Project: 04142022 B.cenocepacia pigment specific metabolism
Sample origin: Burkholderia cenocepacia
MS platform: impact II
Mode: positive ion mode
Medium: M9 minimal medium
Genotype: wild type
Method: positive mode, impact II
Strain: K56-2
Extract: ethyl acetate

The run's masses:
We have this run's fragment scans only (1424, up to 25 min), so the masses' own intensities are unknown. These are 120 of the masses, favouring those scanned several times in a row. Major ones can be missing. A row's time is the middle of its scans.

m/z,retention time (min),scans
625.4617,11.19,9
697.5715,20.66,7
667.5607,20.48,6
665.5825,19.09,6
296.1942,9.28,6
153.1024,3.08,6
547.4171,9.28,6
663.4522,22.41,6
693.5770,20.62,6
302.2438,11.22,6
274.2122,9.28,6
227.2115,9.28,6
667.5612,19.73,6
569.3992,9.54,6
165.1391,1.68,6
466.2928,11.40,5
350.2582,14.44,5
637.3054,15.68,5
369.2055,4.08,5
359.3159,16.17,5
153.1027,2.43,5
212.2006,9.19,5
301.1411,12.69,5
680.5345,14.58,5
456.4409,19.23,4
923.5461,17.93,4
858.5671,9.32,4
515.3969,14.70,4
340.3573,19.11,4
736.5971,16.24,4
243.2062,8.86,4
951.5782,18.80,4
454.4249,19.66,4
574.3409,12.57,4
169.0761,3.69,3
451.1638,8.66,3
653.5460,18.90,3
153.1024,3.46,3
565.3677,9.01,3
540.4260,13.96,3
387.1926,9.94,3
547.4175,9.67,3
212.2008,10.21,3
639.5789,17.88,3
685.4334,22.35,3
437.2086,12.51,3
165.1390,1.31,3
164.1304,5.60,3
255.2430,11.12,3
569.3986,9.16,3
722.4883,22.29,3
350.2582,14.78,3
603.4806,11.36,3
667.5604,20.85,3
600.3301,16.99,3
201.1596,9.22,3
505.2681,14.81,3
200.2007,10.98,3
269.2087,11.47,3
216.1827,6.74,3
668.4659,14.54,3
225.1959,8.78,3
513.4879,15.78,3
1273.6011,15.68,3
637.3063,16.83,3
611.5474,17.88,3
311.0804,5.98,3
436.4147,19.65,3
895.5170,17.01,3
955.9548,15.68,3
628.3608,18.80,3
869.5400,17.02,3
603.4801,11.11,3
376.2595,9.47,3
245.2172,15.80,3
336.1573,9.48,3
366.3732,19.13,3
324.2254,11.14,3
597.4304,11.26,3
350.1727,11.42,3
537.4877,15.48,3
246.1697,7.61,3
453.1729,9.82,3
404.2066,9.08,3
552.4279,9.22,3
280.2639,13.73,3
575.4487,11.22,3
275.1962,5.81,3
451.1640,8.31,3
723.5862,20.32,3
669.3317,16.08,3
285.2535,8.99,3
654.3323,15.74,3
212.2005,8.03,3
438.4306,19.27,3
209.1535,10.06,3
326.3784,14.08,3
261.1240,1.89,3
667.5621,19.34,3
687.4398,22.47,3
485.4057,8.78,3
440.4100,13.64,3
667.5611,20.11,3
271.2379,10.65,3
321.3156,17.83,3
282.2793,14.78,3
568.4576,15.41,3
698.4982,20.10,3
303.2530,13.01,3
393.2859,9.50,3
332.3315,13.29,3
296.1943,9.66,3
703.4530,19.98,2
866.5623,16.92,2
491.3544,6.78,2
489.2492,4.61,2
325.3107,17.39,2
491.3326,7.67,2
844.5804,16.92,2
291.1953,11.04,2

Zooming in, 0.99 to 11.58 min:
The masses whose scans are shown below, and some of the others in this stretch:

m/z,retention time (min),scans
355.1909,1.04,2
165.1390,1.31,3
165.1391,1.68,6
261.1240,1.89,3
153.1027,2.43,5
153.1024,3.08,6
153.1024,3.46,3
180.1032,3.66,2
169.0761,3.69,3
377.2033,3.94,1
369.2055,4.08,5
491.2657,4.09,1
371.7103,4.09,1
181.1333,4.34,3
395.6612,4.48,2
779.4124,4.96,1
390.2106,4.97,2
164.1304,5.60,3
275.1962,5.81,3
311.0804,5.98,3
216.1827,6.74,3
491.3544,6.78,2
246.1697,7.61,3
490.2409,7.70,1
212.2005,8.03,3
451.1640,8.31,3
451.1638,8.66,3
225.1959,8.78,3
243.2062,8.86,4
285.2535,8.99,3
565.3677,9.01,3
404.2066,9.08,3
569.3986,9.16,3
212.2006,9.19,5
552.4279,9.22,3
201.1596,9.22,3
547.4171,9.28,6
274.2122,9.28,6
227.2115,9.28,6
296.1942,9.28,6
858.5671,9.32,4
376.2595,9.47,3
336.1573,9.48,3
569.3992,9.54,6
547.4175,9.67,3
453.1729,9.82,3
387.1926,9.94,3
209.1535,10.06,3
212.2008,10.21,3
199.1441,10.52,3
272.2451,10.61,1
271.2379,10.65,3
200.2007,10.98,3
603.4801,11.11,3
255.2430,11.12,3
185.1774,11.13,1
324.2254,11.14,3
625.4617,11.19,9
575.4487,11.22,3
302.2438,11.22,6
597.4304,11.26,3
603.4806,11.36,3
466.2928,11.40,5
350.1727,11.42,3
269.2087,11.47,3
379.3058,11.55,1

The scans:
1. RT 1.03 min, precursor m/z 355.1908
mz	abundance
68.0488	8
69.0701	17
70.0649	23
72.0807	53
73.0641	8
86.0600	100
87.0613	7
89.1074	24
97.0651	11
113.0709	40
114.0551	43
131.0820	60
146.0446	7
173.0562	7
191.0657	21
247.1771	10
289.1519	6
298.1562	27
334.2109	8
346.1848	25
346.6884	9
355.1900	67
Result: By mass alone: 114.0551 C5H8NO2+, 113.0709 C5H9N2O+, 97.0651 C6H9O+, 89.1074 C4H13N2+, 86.0600 C4H8NO+, 72.0807 C4H10N+, 70.0649 C4H8N+, 69.0701 C5H9+, 68.0488 C4H6N+. Commonly read as 70.0649 (proline immonium), though other structures fit.

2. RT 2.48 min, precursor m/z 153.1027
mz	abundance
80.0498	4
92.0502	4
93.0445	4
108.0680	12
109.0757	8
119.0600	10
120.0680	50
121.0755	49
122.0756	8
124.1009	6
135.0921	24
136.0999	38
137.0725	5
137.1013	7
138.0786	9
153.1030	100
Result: Ion C8H13N2O+, likely [M+H]+ of C8H12N2O; structure open. Confidence 0.83.
Annotated peaks:
- m/z 80.0498 C5H6N+ loss of C3H7NO
- m/z 92.0502 C6H6N+ loss of C2H7NO
- m/z 93.0445 C5H5N2+ loss of C3H8O
- m/z 108.0680 C6H8N2+•
- m/z 109.0757 C6H9N2+ loss of C2H4O
- m/z 119.0600 C7H7N2+
- m/z 120.0680 C7H8N2+•
- m/z 121.0755 C7H9N2+ loss of CH4O
- m/z 135.0921 C8H11N2+ loss of H2O
- m/z 136.0999 C8H12N2+•
- m/z 138.0786 C7H10N2O+•
- m/z 153.1030 C8H13N2O+ (precursor)

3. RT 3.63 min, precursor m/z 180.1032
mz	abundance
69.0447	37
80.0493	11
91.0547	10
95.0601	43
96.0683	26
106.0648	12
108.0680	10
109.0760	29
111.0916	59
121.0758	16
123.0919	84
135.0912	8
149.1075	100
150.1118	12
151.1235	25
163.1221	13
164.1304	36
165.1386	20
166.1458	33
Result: By mass alone: 106.0648 C7H8N+, 91.0547 C7H7+, 80.0493 C5H6N+.

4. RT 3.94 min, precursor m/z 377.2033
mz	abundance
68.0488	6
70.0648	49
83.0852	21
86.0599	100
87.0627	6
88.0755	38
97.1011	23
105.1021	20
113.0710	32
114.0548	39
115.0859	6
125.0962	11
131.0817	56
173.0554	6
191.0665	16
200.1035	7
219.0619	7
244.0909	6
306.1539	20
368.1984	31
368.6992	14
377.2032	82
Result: By mass alone: 115.0859 C5H11N2O+, 114.0548 C5H8NO2+, 113.0710 C5H9N2O+, 105.1021 C4H13N2O+, 97.1011 C7H13+, 88.0755 C4H10NO+, 86.0599 C4H8NO+, 83.0852 C6H11+, 70.0648 C4H8N+, 68.0488 C4H6N+. Commonly read as 70.0648 (proline immonium), though other structures fit.

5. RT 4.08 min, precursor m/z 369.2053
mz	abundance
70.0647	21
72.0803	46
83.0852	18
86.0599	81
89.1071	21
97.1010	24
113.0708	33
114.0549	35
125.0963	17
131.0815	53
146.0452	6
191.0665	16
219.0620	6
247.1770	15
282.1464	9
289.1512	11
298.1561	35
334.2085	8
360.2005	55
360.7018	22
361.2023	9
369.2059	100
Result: By mass alone: 114.0549 C5H8NO2+, 113.0708 C5H9N2O+, 97.1010 C7H13+, 89.1071 C4H13N2+, 86.0599 C4H8NO+, 83.0852 C6H11+, 72.0803 C4H10N+, 70.0647 C4H8N+. Commonly read as 70.0647 (proline immonium), though other structures fit.

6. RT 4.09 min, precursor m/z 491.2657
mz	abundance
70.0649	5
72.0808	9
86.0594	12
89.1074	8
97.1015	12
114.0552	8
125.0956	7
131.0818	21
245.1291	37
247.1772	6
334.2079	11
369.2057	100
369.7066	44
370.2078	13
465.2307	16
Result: By mass alone: 114.0552 C5H8NO2+, 97.1015 C7H13+, 89.1074 C4H13N2+, 86.0594 C4H8NO+, 72.0808 C4H10N+, 70.0649 C4H8N+.

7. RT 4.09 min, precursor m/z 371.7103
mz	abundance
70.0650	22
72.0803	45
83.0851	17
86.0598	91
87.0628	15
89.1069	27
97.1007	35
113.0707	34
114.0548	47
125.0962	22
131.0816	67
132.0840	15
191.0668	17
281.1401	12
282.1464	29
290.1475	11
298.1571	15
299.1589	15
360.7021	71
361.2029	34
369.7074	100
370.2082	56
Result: By mass alone: 114.0548 C5H8NO2+, 113.0707 C5H9N2O+, 97.1007 C7H13+, 89.1069 C4H13N2+, 86.0598 C4H8NO+, 83.0851 C6H11+, 72.0803 C4H10N+, 70.0650 C4H8N+. Commonly read as 70.0650 (proline immonium), though other structures fit.

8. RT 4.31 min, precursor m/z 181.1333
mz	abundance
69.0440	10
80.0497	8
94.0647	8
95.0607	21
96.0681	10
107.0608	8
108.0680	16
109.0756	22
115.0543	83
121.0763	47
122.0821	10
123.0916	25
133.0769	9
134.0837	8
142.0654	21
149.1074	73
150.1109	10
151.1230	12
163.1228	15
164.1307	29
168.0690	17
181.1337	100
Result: The ion is C10H17N2O+. Confidence 0.99.
Annotated peaks:
- m/z 69.0440 C3H5N2+
- m/z 80.0497 C5H6N+
- m/z 94.0647 C6H8N+ loss of C4H9NO
- m/z 95.0607 C5H7N2+ loss of C5H10O
- m/z 107.0608 C6H7N2+ loss of C4H10O
- m/z 108.0680 C6H8N2+•
- m/z 109.0756 C6H9N2+ loss of C4H8O
- m/z 121.0763 C7H9N2+ loss of C3H8O
- m/z 123.0916 C7H11N2+ loss of C3H6O
- m/z 133.0769 C8H9N2+
- m/z 149.1074 C9H13N2+ loss of CH4O
- m/z 151.1230 C9H15N2+ loss of CH2O
- m/z 163.1228 C10H15N2+ loss of H2O
- m/z 164.1307 C10H16N2+•
- m/z 181.1337 C10H17N2O+ (precursor)

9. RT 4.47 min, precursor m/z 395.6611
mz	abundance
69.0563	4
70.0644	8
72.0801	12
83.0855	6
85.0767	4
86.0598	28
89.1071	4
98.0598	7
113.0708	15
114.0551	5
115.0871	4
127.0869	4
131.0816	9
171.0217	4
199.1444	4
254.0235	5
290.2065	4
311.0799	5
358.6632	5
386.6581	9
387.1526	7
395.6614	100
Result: By mass alone: 127.0869 C6H11N2O+, 115.0871 C5H11N2O+, 114.0551 C5H8NO2+, 113.0708 C5H9N2O+, 89.1071 C4H13N2+, 86.0598 C4H8NO+, 85.0767 C4H9N2+, 83.0855 C6H11+, 72.0801 C4H10N+, 70.0644 C4H8N+. Commonly read as 70.0644 (proline immonium), though other structures fit.

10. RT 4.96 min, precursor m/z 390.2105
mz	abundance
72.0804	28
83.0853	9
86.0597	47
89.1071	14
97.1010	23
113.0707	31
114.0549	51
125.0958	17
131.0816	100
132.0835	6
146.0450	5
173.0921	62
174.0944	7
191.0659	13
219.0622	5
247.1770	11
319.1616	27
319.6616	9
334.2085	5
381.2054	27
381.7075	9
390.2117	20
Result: By mass alone: 114.0549 C5H8NO2+, 113.0707 C5H9N2O+, 97.1010 C7H13+, 89.1071 C4H13N2+, 86.0597 C4H8NO+, 83.0853 C6H11+, 72.0804 C4H10N+.

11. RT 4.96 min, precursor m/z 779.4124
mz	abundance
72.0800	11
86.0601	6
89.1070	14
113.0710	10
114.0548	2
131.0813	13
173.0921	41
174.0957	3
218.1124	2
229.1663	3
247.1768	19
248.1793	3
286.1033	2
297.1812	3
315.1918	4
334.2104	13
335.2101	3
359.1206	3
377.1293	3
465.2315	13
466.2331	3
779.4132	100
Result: By mass alone: 131.0813 C5H11N2O2+, 114.0548 C5H8NO2+, 113.0710 C5H9N2O+, 89.1070 C4H13N2+, 86.0601 C4H8NO+, 72.0800 C4H10N+.

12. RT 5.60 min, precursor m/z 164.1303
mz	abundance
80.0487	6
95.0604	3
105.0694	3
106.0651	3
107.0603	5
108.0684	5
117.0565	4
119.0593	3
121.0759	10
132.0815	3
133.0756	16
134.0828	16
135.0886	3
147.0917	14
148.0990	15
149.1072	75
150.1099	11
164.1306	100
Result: By mass alone: 149.1072 C9H13N2+, 121.0759 C7H9N2+, 107.0603 C6H7N2+. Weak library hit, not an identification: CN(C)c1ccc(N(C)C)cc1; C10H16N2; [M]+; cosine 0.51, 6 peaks.

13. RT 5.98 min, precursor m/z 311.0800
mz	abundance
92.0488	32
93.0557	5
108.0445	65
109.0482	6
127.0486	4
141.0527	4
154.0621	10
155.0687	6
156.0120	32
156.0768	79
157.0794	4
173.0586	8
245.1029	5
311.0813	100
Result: [M+H]+ of C12H14N4O4S, probably Sulfadimethoxine, COc1cc(NS(=O)(=O)c2ccc(N)cc2)nc(OC)n1. Confidence 0.78. Likely class: Benzene and substituted derivatives.
Annotated peaks:
- m/z 92.0488 C6H6N+ (*c1ccc(N)cc1)
- m/z 93.0557 C3H9O3+
- m/z 108.0445 C6H6NO+
- m/z 156.0120 C6H6NO2S+ (*S(=O)(=O)c1ccc(N)cc1)
- m/z 156.0768 C6H10N3O2+ (*Nc1cc(OC)nc(OC)n1)
- m/z 245.1029 C12H13N4O2+ loss of H2O2S
- m/z 311.0813 C12H15N4O4S+ (precursor)
Ranked candidates for C12H14N4O4S [M+H]+:
- Sulfadimethoxine, COc1cc(NS(=O)(=O)c2ccc(N)cc2)nc(OC)n1, p=0.78
- sulphamoprine, COc1cc(OC)nc(NS(=O)(=O)c2ccc(N)cc2)n1, p=0.09
- Sulfadoxine, COc1ncnc(NS(=O)(=O)c2ccc(N)cc2)c1OC, p=0.05
- none of these, p=0.08

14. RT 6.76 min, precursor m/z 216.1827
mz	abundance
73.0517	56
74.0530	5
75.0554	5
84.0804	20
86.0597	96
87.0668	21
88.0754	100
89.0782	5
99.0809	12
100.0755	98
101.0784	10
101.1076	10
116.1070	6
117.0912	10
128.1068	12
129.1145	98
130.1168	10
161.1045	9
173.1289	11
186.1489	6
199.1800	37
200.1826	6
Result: By mass alone: 101.1076 C5H13N2+, 75.0554 C2H7N2O+. Ranked ion formulas (unconfirmed): C9H22N5O+ 0.11.

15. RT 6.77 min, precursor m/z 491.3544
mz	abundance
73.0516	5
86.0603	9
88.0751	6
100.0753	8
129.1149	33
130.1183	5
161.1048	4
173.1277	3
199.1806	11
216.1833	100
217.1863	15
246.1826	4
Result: By mass alone: 88.0751 C4H10NO+, 86.0603 C4H8NO+.

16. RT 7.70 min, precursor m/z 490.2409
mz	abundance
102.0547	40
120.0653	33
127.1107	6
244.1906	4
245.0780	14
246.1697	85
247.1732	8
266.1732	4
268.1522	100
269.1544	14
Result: By mass alone: 120.0653 C4H10NO3+, 102.0547 C4H8NO2+. Ranked ion formulas (unconfirmed): C24H37NNaO8+ 0.22.

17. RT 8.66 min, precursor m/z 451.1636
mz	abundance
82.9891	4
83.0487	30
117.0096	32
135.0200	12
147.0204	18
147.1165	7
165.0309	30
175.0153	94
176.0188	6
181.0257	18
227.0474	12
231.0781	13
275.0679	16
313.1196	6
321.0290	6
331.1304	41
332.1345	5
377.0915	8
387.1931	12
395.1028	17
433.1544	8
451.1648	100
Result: Tentative composition C19H33O8P2+. Confidence 0.61.
Annotated peaks:
- m/z 82.9891 H4O3P+
- m/z 83.0487 C5H7O+
- m/z 135.0200 C4H8O3P+
- m/z 147.0204 C5H8O3P+
- m/z 147.1165 C11H15+
- m/z 165.0309 C5H10O4P+
- m/z 175.0153 C6H8O4P+
- m/z 181.0257 C5H10O5P+
- m/z 231.0781 C10H16O4P+
- m/z 313.1196 C15H22O5P+
- m/z 321.0290 C11H15O7P2+
- m/z 377.0915 C15H23O7P2+ loss of C4H10O
- m/z 395.1028 C15H25O8P2+ loss of C4H8
- m/z 433.1544 C19H31O7P2+ loss of H2O
- m/z 451.1648 C19H33O8P2+ (precursor)

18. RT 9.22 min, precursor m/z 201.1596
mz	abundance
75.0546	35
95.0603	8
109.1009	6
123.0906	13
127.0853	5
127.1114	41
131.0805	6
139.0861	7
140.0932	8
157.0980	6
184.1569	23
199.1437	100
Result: Ion C10H21N2O2+, likely [M+H]+ of C10H20N2O2; structure open. Confidence 0.97.
Annotated peaks:
- m/z 75.0546 C2H7N2O+
- m/z 95.0603 C5H7N2+
- m/z 109.1009 C8H13+ loss of C2H8N2O2
- m/z 123.0906 C7H11N2+
- m/z 127.1114 C8H15O+ loss of C2H6N2O
- m/z 131.0805 C5H11N2O2+ loss of C5H10
- m/z 139.0861 C7H11N2O+
- m/z 157.0980 C7H13N2O2+ loss of C3H8

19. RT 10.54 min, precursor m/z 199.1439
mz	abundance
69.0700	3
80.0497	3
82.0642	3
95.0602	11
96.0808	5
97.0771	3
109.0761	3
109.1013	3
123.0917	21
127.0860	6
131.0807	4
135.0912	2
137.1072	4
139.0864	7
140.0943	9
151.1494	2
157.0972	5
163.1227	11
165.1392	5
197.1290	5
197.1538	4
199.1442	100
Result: Tentative composition C10H19N2O2+. Confidence 0.76.
Annotated peaks:
- m/z 69.0700 C5H9+
- m/z 80.0497 C5H6N+
- m/z 82.0642 C5H8N+
- m/z 95.0602 C5H7N2+
- m/z 96.0808 C6H10N+
- m/z 109.0761 C6H9N2+ loss of C4H10O2
- m/z 109.1013 C8H13+ loss of C2H6N2O2
- m/z 123.0917 C7H11N2+ loss of C3H8O2
- m/z 127.0860 C6H11N2O+ loss of C4H8O
- m/z 131.0807 C5H11N2O2+ loss of C5H8
- m/z 135.0912 C8H11N2+
- m/z 137.1072 C8H13N2+ loss of C2H6O2
- m/z 139.0864 C7H11N2O+ loss of C3H8O
- m/z 157.0972 C7H13N2O2+ loss of C3H6
- m/z 163.1227 C10H15N2+ loss of 2 H2O
- m/z 199.1442 C10H19N2O2+ (precursor)

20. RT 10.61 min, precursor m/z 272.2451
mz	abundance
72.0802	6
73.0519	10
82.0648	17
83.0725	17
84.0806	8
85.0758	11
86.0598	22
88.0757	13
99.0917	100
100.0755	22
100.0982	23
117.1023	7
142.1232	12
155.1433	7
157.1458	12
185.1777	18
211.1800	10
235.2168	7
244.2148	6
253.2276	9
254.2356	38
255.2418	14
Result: By mass alone: 117.1023 C5H13N2O+, 99.0917 C5H11N2+, 85.0758 C4H9N2+, 72.0802 C4H10N+.

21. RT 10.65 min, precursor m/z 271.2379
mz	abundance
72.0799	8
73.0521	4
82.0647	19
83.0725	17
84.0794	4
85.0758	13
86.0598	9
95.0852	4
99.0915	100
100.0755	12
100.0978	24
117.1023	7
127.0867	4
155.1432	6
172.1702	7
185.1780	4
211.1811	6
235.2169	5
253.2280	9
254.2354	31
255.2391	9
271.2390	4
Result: Ion C15H31N2O2+, likely [M+H]+ of C15H30N2O2; structure open. Confidence 0.76.
Annotated peaks:
- m/z 72.0799 C4H10N+
- m/z 82.0647 C5H8N+
- m/z 85.0758 C4H9N2+
- m/z 86.0598 C4H8NO+
- m/z 99.0915 C5H11N2+
- m/z 100.0755 C5H10NO+
- m/z 117.1023 C5H13N2O+
- m/z 155.1432 C10H19O+
- m/z 172.1702 C10H22NO+ loss of C5H9NO
- m/z 211.1811 C12H23N2O+ loss of C3H8O
- m/z 235.2169 C15H27N2+ loss of 2 H2O
- m/z 253.2280 C15H29N2O+ loss of H2O
- m/z 271.2390 C15H31N2O2+ (precursor)

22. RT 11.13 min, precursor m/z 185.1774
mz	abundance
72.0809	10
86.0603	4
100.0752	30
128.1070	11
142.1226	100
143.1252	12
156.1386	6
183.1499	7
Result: By mass alone: 156.1386 C9H18NO+, 72.0809 C4H10N+.

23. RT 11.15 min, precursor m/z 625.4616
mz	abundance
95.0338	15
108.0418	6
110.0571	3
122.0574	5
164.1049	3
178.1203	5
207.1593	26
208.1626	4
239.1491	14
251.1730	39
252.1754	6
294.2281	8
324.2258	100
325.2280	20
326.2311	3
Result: Tentative composition C30H62N6NaO6+. Confidence 0.80.
Annotated peaks:
- m/z 108.0418 C4H7NNaO+
- m/z 122.0574 C5H9NNaO+
- m/z 178.1203 C9H17NNaO+
- m/z 251.1730 C12H24N2NaO2+

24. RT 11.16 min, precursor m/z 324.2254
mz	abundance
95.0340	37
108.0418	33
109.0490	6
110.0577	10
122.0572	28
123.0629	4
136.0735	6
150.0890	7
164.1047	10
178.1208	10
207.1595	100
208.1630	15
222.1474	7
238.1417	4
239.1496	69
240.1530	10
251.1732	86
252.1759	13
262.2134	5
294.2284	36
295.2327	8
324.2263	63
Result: Ion C15H31N3NaO3+, likely [M+Na]+ of C15H31N3O3; structure open. This ion alone may not settle the call. Confidence 0.81.
Annotated peaks:
- m/z 108.0418 C4H7NNaO+
- m/z 110.0577 C4H9NNaO+
- m/z 122.0572 C5H9NNaO+
- m/z 136.0735 C6H11NNaO+
- m/z 150.0890 C7H13NNaO+
- m/z 164.1047 C8H15NNaO+
- m/z 178.1208 C9H17NNaO+
- m/z 238.1417 C11H21NNaO3+ loss of C4H10N2
- m/z 251.1732 C12H24N2NaO2+ loss of C3H7NO
- m/z 324.2263 C15H31N3NaO3+ (precursor)

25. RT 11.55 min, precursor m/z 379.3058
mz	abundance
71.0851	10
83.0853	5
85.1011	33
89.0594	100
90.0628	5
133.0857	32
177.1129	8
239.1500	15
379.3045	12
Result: Tentatively 2-[2-[2-[2-(2-decoxyethoxy)ethoxy]ethoxy]ethoxy]ethanol, CCCCCCCCCCOCCOCCOCCOCCOCCO or a related isomer (C20H42O6, [M+H]+). Confidence 0.62. Likely class: Organooxygen compounds.
Annotated peaks:
- m/z 71.0851 C5H11+
- m/z 83.0853 C6H11+
- m/z 85.1011 C6H13+
- m/z 89.0594 C4H9O2+
- m/z 133.0857 C6H13O3+
- m/z 177.1129 C8H17O4+
- m/z 239.1500 C10H23O6+
- m/z 379.3045 C20H43O6+ (precursor)

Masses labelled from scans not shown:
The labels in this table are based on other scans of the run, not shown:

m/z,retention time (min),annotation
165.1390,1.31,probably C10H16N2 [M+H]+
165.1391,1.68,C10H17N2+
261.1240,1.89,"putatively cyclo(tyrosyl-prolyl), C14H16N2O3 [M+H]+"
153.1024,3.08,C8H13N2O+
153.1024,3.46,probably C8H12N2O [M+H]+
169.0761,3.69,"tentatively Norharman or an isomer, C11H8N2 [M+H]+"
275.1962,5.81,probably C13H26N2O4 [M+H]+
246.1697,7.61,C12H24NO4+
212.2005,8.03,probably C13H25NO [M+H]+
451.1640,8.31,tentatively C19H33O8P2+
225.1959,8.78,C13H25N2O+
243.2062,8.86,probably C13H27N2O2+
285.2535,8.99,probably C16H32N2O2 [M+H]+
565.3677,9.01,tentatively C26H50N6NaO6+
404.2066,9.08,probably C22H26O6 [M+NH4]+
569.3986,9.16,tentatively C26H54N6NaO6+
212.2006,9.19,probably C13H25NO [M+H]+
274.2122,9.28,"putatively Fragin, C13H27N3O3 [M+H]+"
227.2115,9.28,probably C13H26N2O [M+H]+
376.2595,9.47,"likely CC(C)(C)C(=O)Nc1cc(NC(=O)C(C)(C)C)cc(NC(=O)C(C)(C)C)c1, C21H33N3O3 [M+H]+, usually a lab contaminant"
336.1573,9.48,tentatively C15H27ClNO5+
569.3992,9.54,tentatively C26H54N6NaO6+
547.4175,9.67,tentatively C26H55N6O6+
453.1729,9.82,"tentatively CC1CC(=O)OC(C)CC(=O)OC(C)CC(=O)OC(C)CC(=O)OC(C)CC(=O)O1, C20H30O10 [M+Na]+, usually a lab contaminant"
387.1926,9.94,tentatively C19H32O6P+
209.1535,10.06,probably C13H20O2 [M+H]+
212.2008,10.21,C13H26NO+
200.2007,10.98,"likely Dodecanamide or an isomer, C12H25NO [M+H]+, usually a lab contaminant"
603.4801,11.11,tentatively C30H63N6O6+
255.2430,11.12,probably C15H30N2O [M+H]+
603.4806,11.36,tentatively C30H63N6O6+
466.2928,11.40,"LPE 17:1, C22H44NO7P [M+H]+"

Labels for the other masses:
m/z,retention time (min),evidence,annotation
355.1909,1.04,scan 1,unlabelled
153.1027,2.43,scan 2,probably C8H12N2O [M+H]+
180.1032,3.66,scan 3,unlabelled
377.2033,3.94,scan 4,unlabelled
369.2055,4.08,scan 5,unlabelled
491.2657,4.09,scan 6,unlabelled
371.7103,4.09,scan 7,unlabelled
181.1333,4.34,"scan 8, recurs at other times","C10H17N2O+ (perhaps background, or a peak's tail)"
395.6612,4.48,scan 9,unlabelled
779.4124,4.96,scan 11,unlabelled
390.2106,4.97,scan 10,unlabelled
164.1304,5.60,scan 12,unlabelled
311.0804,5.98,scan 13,"likely Sulfadimethoxine, C12H14N4O4S [M+H]+, often an added standard"
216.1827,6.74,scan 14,unlabelled
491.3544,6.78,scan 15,unlabelled
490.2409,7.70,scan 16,unlabelled
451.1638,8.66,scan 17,tentatively C19H33O8P2+
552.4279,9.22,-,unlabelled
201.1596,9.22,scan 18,probably C10H20N2O2 [M+H]+
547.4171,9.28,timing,probably [2M+H]+ of the molecule that gives 274.2122 (putatively Fragin)
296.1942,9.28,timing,probably [M+Na]+ of the molecule that gives 274.2122 (putatively Fragin)
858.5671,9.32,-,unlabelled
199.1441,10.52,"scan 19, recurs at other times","tentatively C10H19N2O2+ (perhaps background, or a peak's tail)"
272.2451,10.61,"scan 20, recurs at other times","unlabelled (perhaps background, or a peak's tail)"
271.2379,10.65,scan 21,probably C15H30N2O2 [M+H]+
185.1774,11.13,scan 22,unlabelled
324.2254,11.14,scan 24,probably C15H31N3O3 [M+Na]+
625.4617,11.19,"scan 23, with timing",probably [2M+Na]+ of the molecule that gives 324.2254 (C15H31N3O3)
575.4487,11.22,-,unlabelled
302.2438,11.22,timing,probably [M+H]+ of the molecule that gives 324.2254 (C15H31N3O3)
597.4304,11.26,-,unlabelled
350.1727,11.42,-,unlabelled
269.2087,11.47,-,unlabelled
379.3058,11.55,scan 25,"tentatively 2-[2-[2-[2-(2-decoxyethoxy)ethoxy]ethoxy]ethoxy]ethanol or an isomer, C20H42O6 [M+H]+, usually a lab contaminant"

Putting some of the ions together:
- At 9.28 min, 3 masses probably come from one molecule, putatively Fragin (C13H27N3O3): 274.2122 [M+H]+, 296.1942 [M+Na]+ and 547.4171 [2M+H]+.
- At 11.14 min, 3 masses probably come from one molecule, C15H31N3O3: 324.2254 [M+Na]+, 302.2438 [M+H]+ and 625.4617 [2M+Na]+.